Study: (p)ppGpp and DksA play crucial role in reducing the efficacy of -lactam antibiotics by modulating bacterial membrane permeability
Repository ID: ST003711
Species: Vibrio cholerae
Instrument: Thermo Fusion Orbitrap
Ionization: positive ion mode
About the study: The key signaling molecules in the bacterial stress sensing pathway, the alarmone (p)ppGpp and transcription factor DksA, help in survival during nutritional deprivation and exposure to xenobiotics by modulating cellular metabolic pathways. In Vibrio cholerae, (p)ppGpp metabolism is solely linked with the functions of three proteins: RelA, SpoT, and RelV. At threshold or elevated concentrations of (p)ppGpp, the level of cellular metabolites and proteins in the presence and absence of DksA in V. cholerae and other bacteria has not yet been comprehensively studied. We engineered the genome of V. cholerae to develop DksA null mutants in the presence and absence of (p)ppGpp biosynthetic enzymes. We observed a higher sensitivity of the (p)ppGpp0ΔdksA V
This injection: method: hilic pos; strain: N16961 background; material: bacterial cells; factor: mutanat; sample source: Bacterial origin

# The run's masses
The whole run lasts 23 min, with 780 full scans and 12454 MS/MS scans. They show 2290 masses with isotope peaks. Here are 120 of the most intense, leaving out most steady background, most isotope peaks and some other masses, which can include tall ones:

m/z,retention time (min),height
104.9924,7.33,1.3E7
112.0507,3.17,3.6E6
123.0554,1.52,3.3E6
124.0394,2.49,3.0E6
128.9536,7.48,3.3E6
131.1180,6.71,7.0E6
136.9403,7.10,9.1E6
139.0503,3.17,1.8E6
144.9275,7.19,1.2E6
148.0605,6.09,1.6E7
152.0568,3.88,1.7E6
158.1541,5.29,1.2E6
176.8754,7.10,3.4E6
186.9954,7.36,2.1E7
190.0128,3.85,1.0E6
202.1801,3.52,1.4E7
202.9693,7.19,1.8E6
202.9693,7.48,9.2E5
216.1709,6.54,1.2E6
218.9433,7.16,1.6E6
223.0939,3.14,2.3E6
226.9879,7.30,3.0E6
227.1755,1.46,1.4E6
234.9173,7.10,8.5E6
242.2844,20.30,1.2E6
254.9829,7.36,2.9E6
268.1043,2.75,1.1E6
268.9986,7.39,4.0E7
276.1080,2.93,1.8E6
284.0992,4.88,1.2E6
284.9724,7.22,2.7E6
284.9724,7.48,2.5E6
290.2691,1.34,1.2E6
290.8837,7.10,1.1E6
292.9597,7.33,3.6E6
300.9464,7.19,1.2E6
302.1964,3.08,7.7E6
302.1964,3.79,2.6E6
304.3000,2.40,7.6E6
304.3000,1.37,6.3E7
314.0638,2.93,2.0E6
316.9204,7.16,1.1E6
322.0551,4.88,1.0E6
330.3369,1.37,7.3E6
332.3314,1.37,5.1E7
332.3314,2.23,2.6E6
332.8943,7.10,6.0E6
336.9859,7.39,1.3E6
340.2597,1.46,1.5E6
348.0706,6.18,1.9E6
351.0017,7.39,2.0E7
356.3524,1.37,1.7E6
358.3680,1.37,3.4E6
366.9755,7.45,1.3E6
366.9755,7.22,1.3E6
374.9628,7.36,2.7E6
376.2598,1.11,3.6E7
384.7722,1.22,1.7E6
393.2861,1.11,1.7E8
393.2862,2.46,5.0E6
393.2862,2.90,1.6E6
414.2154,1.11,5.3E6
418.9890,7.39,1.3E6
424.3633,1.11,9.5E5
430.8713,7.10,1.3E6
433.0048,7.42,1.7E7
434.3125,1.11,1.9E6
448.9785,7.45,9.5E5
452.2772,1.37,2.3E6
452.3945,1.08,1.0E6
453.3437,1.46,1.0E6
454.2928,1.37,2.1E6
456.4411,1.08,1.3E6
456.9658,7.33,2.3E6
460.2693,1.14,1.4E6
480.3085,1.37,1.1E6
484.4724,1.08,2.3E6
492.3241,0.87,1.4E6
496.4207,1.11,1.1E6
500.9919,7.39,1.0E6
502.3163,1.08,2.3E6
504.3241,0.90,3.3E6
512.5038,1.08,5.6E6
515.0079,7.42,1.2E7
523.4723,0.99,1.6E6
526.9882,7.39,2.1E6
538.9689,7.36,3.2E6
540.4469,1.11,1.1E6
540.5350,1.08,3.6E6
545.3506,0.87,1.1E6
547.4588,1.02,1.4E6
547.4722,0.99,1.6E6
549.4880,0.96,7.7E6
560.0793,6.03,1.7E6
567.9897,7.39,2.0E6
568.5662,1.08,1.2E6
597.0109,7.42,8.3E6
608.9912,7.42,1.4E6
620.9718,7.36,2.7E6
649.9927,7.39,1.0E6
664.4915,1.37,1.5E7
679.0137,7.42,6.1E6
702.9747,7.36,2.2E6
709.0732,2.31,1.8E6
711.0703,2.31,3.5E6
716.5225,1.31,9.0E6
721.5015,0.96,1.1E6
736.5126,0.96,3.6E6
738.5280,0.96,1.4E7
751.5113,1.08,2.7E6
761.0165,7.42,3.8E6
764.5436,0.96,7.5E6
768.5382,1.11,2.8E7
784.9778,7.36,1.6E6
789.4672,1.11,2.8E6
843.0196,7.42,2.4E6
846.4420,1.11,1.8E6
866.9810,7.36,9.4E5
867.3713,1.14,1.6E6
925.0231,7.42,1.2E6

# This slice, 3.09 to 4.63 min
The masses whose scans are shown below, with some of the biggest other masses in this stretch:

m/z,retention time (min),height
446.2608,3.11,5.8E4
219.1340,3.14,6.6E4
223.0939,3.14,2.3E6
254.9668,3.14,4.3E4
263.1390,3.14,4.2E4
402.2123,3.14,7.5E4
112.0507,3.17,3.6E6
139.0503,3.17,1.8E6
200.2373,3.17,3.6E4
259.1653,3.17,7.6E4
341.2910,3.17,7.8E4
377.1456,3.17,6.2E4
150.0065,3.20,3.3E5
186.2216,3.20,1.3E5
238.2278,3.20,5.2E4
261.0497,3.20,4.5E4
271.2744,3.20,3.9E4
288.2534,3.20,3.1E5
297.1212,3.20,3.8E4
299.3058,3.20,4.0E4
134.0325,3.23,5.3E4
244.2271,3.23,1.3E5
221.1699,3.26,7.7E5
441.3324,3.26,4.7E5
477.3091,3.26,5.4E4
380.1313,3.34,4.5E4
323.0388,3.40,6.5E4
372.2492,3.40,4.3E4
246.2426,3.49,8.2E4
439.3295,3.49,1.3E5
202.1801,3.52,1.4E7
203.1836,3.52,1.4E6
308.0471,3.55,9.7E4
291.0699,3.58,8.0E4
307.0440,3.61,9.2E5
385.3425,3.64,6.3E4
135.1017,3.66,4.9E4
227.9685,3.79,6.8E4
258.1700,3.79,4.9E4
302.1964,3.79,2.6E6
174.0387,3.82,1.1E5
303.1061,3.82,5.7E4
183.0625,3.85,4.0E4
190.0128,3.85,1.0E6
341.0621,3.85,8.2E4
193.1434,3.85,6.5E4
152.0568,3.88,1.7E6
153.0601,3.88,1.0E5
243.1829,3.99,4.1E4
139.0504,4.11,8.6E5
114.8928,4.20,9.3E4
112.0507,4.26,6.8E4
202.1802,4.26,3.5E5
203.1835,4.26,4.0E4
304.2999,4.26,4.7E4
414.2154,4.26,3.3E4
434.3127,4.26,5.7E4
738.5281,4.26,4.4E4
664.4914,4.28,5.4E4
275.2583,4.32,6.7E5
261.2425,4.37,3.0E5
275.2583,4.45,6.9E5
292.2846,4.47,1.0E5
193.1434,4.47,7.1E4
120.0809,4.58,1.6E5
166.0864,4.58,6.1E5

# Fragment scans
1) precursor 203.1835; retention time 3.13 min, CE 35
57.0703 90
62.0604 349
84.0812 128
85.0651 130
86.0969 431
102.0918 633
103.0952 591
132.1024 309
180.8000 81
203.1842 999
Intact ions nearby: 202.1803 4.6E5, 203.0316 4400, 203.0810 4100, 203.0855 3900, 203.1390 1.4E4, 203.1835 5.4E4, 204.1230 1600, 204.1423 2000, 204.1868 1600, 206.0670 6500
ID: Composition C11H24NO2+; not identified further. Confidence 0.97. Class: Piperidines. What was isolated is the M+1 isotope of that ion.

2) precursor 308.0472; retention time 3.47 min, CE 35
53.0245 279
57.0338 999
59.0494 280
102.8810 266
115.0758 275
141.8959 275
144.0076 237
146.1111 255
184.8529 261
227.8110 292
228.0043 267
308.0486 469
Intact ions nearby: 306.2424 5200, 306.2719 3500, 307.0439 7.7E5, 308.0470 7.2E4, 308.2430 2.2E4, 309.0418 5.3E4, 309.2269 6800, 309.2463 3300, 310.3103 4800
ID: Best ion formula, uncertain: C10H12KN4O5+. What was isolated is the M+1 isotope of that ion.

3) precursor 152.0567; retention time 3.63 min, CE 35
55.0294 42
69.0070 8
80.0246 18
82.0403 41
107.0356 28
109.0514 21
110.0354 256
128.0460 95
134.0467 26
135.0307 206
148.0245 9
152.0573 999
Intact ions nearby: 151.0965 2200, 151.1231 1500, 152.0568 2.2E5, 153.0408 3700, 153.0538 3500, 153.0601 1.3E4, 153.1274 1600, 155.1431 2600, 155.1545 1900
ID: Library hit: guanine; C5H5N5O; [M+H]+; Nc1nc2nc[nH]c2c(=O)[nH]1.
Fragment ions:
152.0573 = precursor
135.0307 = C5H3N4O+
134.0467 = C5H4N5+
110.0354 = C4H4N3O+
109.0514 = C4H5N4+

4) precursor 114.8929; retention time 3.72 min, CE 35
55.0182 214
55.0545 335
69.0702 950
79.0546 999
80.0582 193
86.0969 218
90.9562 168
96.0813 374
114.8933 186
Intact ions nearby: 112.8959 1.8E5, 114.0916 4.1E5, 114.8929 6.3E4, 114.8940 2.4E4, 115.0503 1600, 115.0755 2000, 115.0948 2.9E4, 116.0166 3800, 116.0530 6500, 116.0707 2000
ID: Unassigned.

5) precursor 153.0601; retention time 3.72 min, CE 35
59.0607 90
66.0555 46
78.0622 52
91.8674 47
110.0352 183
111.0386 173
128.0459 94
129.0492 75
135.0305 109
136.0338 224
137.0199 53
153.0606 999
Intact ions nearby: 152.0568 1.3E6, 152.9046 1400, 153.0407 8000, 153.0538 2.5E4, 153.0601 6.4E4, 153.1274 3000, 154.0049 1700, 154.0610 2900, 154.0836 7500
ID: Composition C5H6N5O+; not identified further. What was isolated is the M+1 isotope of that ion.

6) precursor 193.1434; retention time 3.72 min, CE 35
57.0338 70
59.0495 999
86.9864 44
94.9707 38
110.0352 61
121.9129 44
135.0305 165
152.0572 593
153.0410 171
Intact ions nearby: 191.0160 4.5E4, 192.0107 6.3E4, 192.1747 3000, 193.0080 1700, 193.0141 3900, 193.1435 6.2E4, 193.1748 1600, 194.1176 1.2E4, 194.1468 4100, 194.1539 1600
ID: Likely formula C9H20O4 ([M+H]+, ion C9H21O4+). Confidence 0.83. Class: Organooxygen compounds.
Fragment ions:
59.0495 = C3H7O+
57.0338 = C3H5O+
Possible structures for C9H20O4 [M+H]+ (probability):
2-[2-(2-hydroxypropoxy)propoxy]propan-1-ol, CC(O)COC(C)COC(C)CO (0.09)
1-[2-(2-hydroxypropoxy)propoxy]propan-2-ol, CC(O)COCC(C)OCC(C)O (0.04)
none of these (0.87)

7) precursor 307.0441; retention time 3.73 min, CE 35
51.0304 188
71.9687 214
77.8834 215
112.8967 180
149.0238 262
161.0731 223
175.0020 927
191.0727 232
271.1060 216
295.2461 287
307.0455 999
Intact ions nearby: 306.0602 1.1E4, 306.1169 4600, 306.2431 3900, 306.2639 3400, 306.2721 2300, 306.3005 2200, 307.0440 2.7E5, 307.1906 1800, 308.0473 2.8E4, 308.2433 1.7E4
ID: Composition C10H12KN4O5+; not identified further. This ion alone may not settle the call.

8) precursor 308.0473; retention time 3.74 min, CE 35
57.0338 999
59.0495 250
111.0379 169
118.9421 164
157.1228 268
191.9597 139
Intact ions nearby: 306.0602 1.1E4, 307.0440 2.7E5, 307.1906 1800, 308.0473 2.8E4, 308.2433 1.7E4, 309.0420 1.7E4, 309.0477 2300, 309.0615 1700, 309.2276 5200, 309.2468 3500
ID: [M+K]+ of C10H12N4O5; a weak lead is Inosine, O=c1nc[nH]c2c1ncn2C1OC(CO)C(O)C1O or something close to it. What was isolated is the M+1 isotope of that ion. Confidence 0.68.

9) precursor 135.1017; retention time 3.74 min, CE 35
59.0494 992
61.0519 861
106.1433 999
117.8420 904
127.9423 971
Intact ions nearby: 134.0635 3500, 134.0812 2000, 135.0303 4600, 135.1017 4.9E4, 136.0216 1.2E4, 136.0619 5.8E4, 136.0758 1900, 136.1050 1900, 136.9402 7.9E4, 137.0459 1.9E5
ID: Likely formula C6H14O3 ([M+H]+, ion C6H15O3+). Much of the strong signal is not assigned to this ion.

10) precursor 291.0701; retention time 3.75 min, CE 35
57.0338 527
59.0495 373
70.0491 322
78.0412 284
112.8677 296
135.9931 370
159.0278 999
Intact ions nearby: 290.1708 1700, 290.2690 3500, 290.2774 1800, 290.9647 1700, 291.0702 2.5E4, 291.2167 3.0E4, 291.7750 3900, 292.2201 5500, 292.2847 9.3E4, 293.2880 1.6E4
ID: Likely formula C10H12N4O5 ([M+Na]+, ion C10H12N4NaO5+). A better scan would help confirm this. Confidence 0.76. The spectrum may be mixed.
Fragment ions:
59.0495 = C3H7O+
57.0338 = C3H5O+
Possible structures for C10H12N4O5 [M+Na]+ (probability):
Inosine, O=c1nc[nH]c2c1ncn2C1OC(CO)C(O)C1O (0.35)
Allopurinol riboside, OCC1OC(n2ncc3c(O)ncnc32)C(O)C1O (0.03)
none of these (0.62)

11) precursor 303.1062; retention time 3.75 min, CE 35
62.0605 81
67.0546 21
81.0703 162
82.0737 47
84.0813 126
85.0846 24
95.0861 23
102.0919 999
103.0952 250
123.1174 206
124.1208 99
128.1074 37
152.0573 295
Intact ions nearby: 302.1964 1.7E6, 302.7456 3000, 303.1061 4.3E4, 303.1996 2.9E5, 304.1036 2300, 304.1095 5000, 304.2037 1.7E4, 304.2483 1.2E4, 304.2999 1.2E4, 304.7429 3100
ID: Appears at about the same time as scan 3, and the two masses fit one molecule, C5H5N5O, as [M+H]+ there and [2M+H]+ here. That would make the ion C10H11N10O2+.

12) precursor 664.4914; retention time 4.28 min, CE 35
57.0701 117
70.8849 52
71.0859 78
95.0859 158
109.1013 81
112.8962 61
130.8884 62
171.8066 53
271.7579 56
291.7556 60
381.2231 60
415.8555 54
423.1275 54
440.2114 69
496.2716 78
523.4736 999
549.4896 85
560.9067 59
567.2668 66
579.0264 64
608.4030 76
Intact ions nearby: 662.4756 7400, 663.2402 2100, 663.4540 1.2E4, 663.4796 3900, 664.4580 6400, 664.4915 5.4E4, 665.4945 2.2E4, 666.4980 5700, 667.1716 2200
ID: phosphatidylethanolamine; PE 30:0; C35H70NO8P; [M+H]+. Sum composition; the individual chains are not resolved.
Fragment ions:
523.4736 = C33H63O4+
109.1013 = C8H13+
95.0859 = C7H11+
71.0859 = C5H11+
57.0701 = C4H9+

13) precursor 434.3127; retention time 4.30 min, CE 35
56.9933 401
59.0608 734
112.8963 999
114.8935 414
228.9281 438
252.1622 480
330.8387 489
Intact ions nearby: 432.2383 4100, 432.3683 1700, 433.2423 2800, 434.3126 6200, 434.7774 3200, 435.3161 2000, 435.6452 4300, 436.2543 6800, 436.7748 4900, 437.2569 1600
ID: Best ion formula, uncertain: C23H40N5O3+. This ion alone may not settle the call. Much of the strong signal is not assigned to this ion.

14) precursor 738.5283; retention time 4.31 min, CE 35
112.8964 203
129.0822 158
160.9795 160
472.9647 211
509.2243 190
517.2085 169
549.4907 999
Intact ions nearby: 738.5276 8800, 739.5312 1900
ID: Lipid: PG 32:1 (C38H73O10P, [M+NH4]+).
Fragment ions:
549.4907 = C35H65O4+

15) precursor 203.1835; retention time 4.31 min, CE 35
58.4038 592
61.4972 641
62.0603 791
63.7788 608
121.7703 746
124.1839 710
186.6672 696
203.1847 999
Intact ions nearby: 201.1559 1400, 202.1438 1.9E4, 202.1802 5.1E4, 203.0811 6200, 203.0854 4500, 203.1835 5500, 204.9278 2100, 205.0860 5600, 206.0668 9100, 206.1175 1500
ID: Composition C11H24NO2+; not identified further. What was isolated is the M+1 isotope of that ion. The spectrum may be mixed.

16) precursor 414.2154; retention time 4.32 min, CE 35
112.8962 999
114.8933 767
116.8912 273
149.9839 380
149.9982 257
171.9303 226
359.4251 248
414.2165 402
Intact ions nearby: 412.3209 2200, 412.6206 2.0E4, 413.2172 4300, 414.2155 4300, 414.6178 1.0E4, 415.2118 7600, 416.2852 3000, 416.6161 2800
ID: Best ion formula, uncertain: C21H33KN3O3+. This ion alone may not settle the call. Much of the strong signal is not assigned to this ion. The spectrum may be mixed.

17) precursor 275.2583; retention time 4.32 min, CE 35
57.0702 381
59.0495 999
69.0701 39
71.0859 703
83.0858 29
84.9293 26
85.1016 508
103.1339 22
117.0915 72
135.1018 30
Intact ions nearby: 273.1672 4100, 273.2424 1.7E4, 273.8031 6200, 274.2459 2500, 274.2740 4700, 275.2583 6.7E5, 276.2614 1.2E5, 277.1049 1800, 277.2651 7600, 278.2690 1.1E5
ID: Likely formula C16H34O3 ([M+H]+, ion C16H35O3+). Confidence 0.99.
Fragment ions:
117.0915 = C6H13O2+
85.1016 = C6H13+
71.0859 = C5H11+
59.0495 = C3H7O+
57.0702 = C4H9+
Possible structures for C16H34O3 [M+H]+ (probability):
1-(1-decoxypropan-2-yloxy)propan-2-ol, CCCCCCCCCCOCC(C)OCC(C)O (0.11)
CC(C)CCCC(C)CCOCC(C)OCC(C)O (in silico) (0.08)
none of these (0.81)

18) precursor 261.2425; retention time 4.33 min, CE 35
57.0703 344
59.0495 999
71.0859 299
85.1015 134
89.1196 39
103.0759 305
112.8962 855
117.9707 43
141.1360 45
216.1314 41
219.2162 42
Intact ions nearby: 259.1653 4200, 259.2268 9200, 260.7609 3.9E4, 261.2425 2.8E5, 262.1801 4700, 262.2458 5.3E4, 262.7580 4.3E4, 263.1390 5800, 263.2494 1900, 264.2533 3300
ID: Likely formula C15H32O3 ([M+H]+, ion C15H33O3+). Confidence 0.96. Class: Organooxygen compounds.
Fragment ions:
103.0759 = C5H11O2+
85.1015 = C6H13+
71.0859 = C5H11+
59.0495 = C3H7O+
57.0703 = C4H9+
Possible structures for C15H32O3 [M+H]+ (probability):
1-[2-(2-methoxyethoxy)ethoxy]decane, CCCCCCCCCCOCCOCCOC (0.45)
none of these (0.55)

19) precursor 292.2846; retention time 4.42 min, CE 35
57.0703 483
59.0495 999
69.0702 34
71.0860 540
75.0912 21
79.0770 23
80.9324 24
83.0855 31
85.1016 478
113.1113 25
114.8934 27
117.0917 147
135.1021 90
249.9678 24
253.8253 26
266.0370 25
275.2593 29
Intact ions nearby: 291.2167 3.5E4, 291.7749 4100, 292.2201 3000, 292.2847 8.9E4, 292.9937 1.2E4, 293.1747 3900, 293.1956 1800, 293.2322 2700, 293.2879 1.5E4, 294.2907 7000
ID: Likely formula C16H34O3 ([M+NH4]+, ion C16H38NO3+). Confidence 0.95.
Fragment ions:
135.1021 = C6H15O3+
117.0917 = C6H13O2+
85.1016 = C6H13+
71.0860 = C5H11+
59.0495 = C3H7O+
57.0703 = C4H9+

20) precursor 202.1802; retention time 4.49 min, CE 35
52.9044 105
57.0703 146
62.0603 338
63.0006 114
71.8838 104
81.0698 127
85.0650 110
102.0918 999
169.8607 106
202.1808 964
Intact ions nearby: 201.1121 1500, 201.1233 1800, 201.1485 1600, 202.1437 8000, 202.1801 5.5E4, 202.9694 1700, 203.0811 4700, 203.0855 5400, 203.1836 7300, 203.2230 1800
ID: Level 3: C11H23NO2 | [M+H]+ | 4-Hydroxy-1-(2-hydroxyethyl)-2,2,6,6-tetramethylpiperidine or isomer | CC1(C)CC(O)CC(C)(C)N1CCO.
Fragment ions:
202.1808 = precursor
102.0918 = C5H12NO+
85.0650 = C5H9O+
81.0698 = C6H9+
62.0603 = C2H8NO+
57.0703 = C4H9+

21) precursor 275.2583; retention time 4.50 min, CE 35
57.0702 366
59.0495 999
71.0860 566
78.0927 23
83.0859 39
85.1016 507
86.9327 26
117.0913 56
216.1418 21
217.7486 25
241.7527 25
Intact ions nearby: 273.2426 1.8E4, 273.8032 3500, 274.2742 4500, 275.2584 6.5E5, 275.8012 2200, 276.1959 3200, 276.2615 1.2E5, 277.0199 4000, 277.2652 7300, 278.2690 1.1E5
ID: Likely formula C16H34O3 ([M+H]+, ion C16H35O3+). Confidence 0.99.
Fragment ions:
117.0913 = C6H13O2+
85.1016 = C6H13+
71.0860 = C5H11+
59.0495 = C3H7O+
57.0702 = C4H9+
Possible structures for C16H34O3 [M+H]+ (probability):
1-(1-decoxypropan-2-yloxy)propan-2-ol, CCCCCCCCCCOCC(C)OCC(C)O (0.11)
CC(C)CCCC(C)CCOCC(C)OCC(C)O (in silico) (0.08)
none of these (0.81)

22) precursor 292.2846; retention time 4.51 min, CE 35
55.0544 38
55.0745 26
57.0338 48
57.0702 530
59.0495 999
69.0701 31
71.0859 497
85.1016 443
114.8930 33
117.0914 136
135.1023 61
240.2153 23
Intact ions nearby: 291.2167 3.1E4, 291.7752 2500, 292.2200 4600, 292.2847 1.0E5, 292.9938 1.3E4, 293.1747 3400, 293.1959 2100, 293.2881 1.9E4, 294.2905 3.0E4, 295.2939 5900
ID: Likely formula C16H34O3 ([M+NH4]+, ion C16H38NO3+). Confidence 0.95.
Fragment ions:
135.1023 = C6H15O3+
117.0914 = C6H13O2+
85.1016 = C6H13+
71.0859 = C5H11+
59.0495 = C3H7O+
57.0702 = C4H9+
57.0338 = C3H5O+

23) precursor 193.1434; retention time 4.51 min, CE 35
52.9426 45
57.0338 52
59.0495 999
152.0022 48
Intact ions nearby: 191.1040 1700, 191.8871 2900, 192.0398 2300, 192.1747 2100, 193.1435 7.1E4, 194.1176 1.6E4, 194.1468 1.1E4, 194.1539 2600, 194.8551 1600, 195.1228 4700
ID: Composition C9H21O4+; not identified further. Confidence 0.99.
Fragment ions:
59.0495 = C3H7O+
57.0338 = C3H5O+

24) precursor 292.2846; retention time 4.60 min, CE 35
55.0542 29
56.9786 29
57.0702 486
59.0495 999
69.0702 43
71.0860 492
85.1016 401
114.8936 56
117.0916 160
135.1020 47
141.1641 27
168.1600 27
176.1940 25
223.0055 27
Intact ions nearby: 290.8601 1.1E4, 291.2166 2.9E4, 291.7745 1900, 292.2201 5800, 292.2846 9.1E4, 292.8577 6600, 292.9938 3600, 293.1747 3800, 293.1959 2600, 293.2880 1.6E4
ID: Likely formula C16H34O3 ([M+NH4]+, ion C16H38NO3+). Confidence 0.95.
Fragment ions:
135.1020 = C6H15O3+
117.0916 = C6H13O2+
85.1016 = C6H13+
71.0860 = C5H11+
69.0702 = C5H9+
59.0495 = C3H7O+
57.0702 = C4H9+

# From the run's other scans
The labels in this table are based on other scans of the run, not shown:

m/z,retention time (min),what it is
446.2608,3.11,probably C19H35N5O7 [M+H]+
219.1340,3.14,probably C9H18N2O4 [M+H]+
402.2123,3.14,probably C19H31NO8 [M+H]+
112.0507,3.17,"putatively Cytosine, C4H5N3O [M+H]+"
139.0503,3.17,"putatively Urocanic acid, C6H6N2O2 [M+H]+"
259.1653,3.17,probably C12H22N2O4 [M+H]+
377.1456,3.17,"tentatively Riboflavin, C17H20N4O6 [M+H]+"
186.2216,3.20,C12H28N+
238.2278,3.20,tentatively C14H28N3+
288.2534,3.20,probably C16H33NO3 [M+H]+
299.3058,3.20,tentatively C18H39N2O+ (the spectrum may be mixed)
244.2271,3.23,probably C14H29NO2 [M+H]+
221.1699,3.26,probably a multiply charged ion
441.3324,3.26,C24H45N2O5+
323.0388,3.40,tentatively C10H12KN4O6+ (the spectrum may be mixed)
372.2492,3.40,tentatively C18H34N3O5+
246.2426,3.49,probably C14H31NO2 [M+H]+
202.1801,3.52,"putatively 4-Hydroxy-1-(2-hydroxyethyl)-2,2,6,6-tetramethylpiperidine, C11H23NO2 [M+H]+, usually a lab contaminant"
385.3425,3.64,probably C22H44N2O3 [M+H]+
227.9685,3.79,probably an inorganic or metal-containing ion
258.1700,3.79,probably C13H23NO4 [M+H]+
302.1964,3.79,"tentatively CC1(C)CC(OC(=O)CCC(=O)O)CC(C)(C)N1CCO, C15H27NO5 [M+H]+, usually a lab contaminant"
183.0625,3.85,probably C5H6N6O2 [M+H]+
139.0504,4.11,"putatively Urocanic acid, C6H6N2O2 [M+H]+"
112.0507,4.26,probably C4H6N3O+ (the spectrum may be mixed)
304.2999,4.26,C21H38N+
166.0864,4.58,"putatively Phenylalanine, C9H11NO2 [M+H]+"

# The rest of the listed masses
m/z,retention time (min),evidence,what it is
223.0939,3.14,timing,probably [2M+H]+ of the molecule that gives 112.0507 (putatively Cytosine)
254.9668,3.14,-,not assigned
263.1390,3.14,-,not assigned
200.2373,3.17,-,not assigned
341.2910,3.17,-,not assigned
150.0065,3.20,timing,probably [M+K]+ of the molecule that gives 112.0507 (putatively Cytosine)
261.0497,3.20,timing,probably [2M+K]+ of the molecule that gives 112.0507 (putatively Cytosine)
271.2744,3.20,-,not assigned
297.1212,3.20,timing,probably [M+K]+ of the molecule that gives 259.1653 (C12H22N2O4)
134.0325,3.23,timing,probably [M+Na]+ of the molecule that gives 112.0507 (putatively Cytosine)
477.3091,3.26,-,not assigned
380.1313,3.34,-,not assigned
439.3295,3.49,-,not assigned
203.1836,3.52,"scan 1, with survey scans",probably an isotope peak of 202.1801
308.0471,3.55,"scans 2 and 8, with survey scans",probably an isotope peak of 307.0440
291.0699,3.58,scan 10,probably C10H12N4O5 [M+Na]+ (the spectrum may be mixed)
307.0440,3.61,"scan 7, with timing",probably [M+K]+ of the molecule that gives 291.0699 (C10H12N4O5)
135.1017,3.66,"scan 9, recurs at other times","probably C6H14O3 [M+H]+ (the spectrum may be mixed) (perhaps background, or a peak's tail)"
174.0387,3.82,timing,probably [M+Na]+ of the molecule that gives 152.0568 (putatively guanine)
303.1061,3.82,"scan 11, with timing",probably [2M+H]+ of the molecule that gives 152.0568 (putatively guanine)
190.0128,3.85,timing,probably [M+K]+ of the molecule that gives 152.0568 (putatively guanine)
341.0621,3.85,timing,probably [2M+K]+ of the molecule that gives 152.0568 (putatively guanine)
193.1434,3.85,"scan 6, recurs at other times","probably C9H20O4 [M+H]+ (perhaps background, or a peak's tail)"
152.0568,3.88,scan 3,"putatively guanine, C5H5N5O [M+H]+"
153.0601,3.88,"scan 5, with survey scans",probably an isotope peak of 152.0568
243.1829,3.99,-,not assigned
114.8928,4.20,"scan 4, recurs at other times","not assigned (perhaps background, or a peak's tail)"
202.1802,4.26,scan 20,"tentatively 4-Hydroxy-1-(2-hydroxyethyl)-2,2,6,6-tetramethylpiperidine or an isomer, C11H23NO2 [M+H]+, usually a lab contaminant"
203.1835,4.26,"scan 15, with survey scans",probably an isotope peak of 202.1802
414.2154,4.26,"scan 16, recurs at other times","tentatively C21H33KN3O3+ (the spectrum may be mixed) (perhaps background, or a peak's tail)"
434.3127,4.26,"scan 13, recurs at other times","tentatively C23H40N5O3+ (the spectrum may be mixed) (perhaps background, or a peak's tail)"
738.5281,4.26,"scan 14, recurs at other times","PG 32:1 or its isomer BMP, C38H73O10P [M+NH4]+ (perhaps background, or a peak's tail)"
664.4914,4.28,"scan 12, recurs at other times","PE 30:0, C35H70NO8P [M+H]+ (perhaps background, or a peak's tail)"
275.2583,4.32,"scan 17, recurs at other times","probably C16H34O3 [M+H]+ (perhaps background, or a peak's tail)"
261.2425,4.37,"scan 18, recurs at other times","probably C15H32O3 [M+H]+ (perhaps background, or a peak's tail)"
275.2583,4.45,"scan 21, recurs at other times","probably C16H34O3 [M+H]+ (perhaps background, or a peak's tail)"
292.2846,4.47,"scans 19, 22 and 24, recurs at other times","probably C16H34O3 [M+NH4]+ (perhaps background, or a peak's tail)"
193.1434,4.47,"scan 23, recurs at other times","C9H21O4+ (perhaps background, or a peak's tail)"
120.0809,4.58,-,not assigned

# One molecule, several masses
- At 3.17 min, 5 masses probably come from one molecule, putatively Cytosine (C4H5N3O): 112.0507 [M+H]+, 134.0325 [M+Na]+, 150.0065 [M+K]+, 223.0939 [2M+H]+ and 261.0497 [2M+K]+.
- At 3.17 min, 2 masses probably come from one molecule, C12H22N2O4: 259.1653 [M+H]+ and 297.1212 [M+K]+.
- At 3.58 min, 2 masses probably come from one molecule, C10H12N4O5: 291.0699 [M+Na]+ and 307.0440 [M+K]+.
- At 3.88 min, 5 masses probably come from one molecule, putatively guanine (C5H5N5O): 152.0568 [M+H]+, 174.0387 [M+Na]+, 190.0128 [M+K]+, 303.1061 [2M+H]+ and 341.0621 [2M+K]+.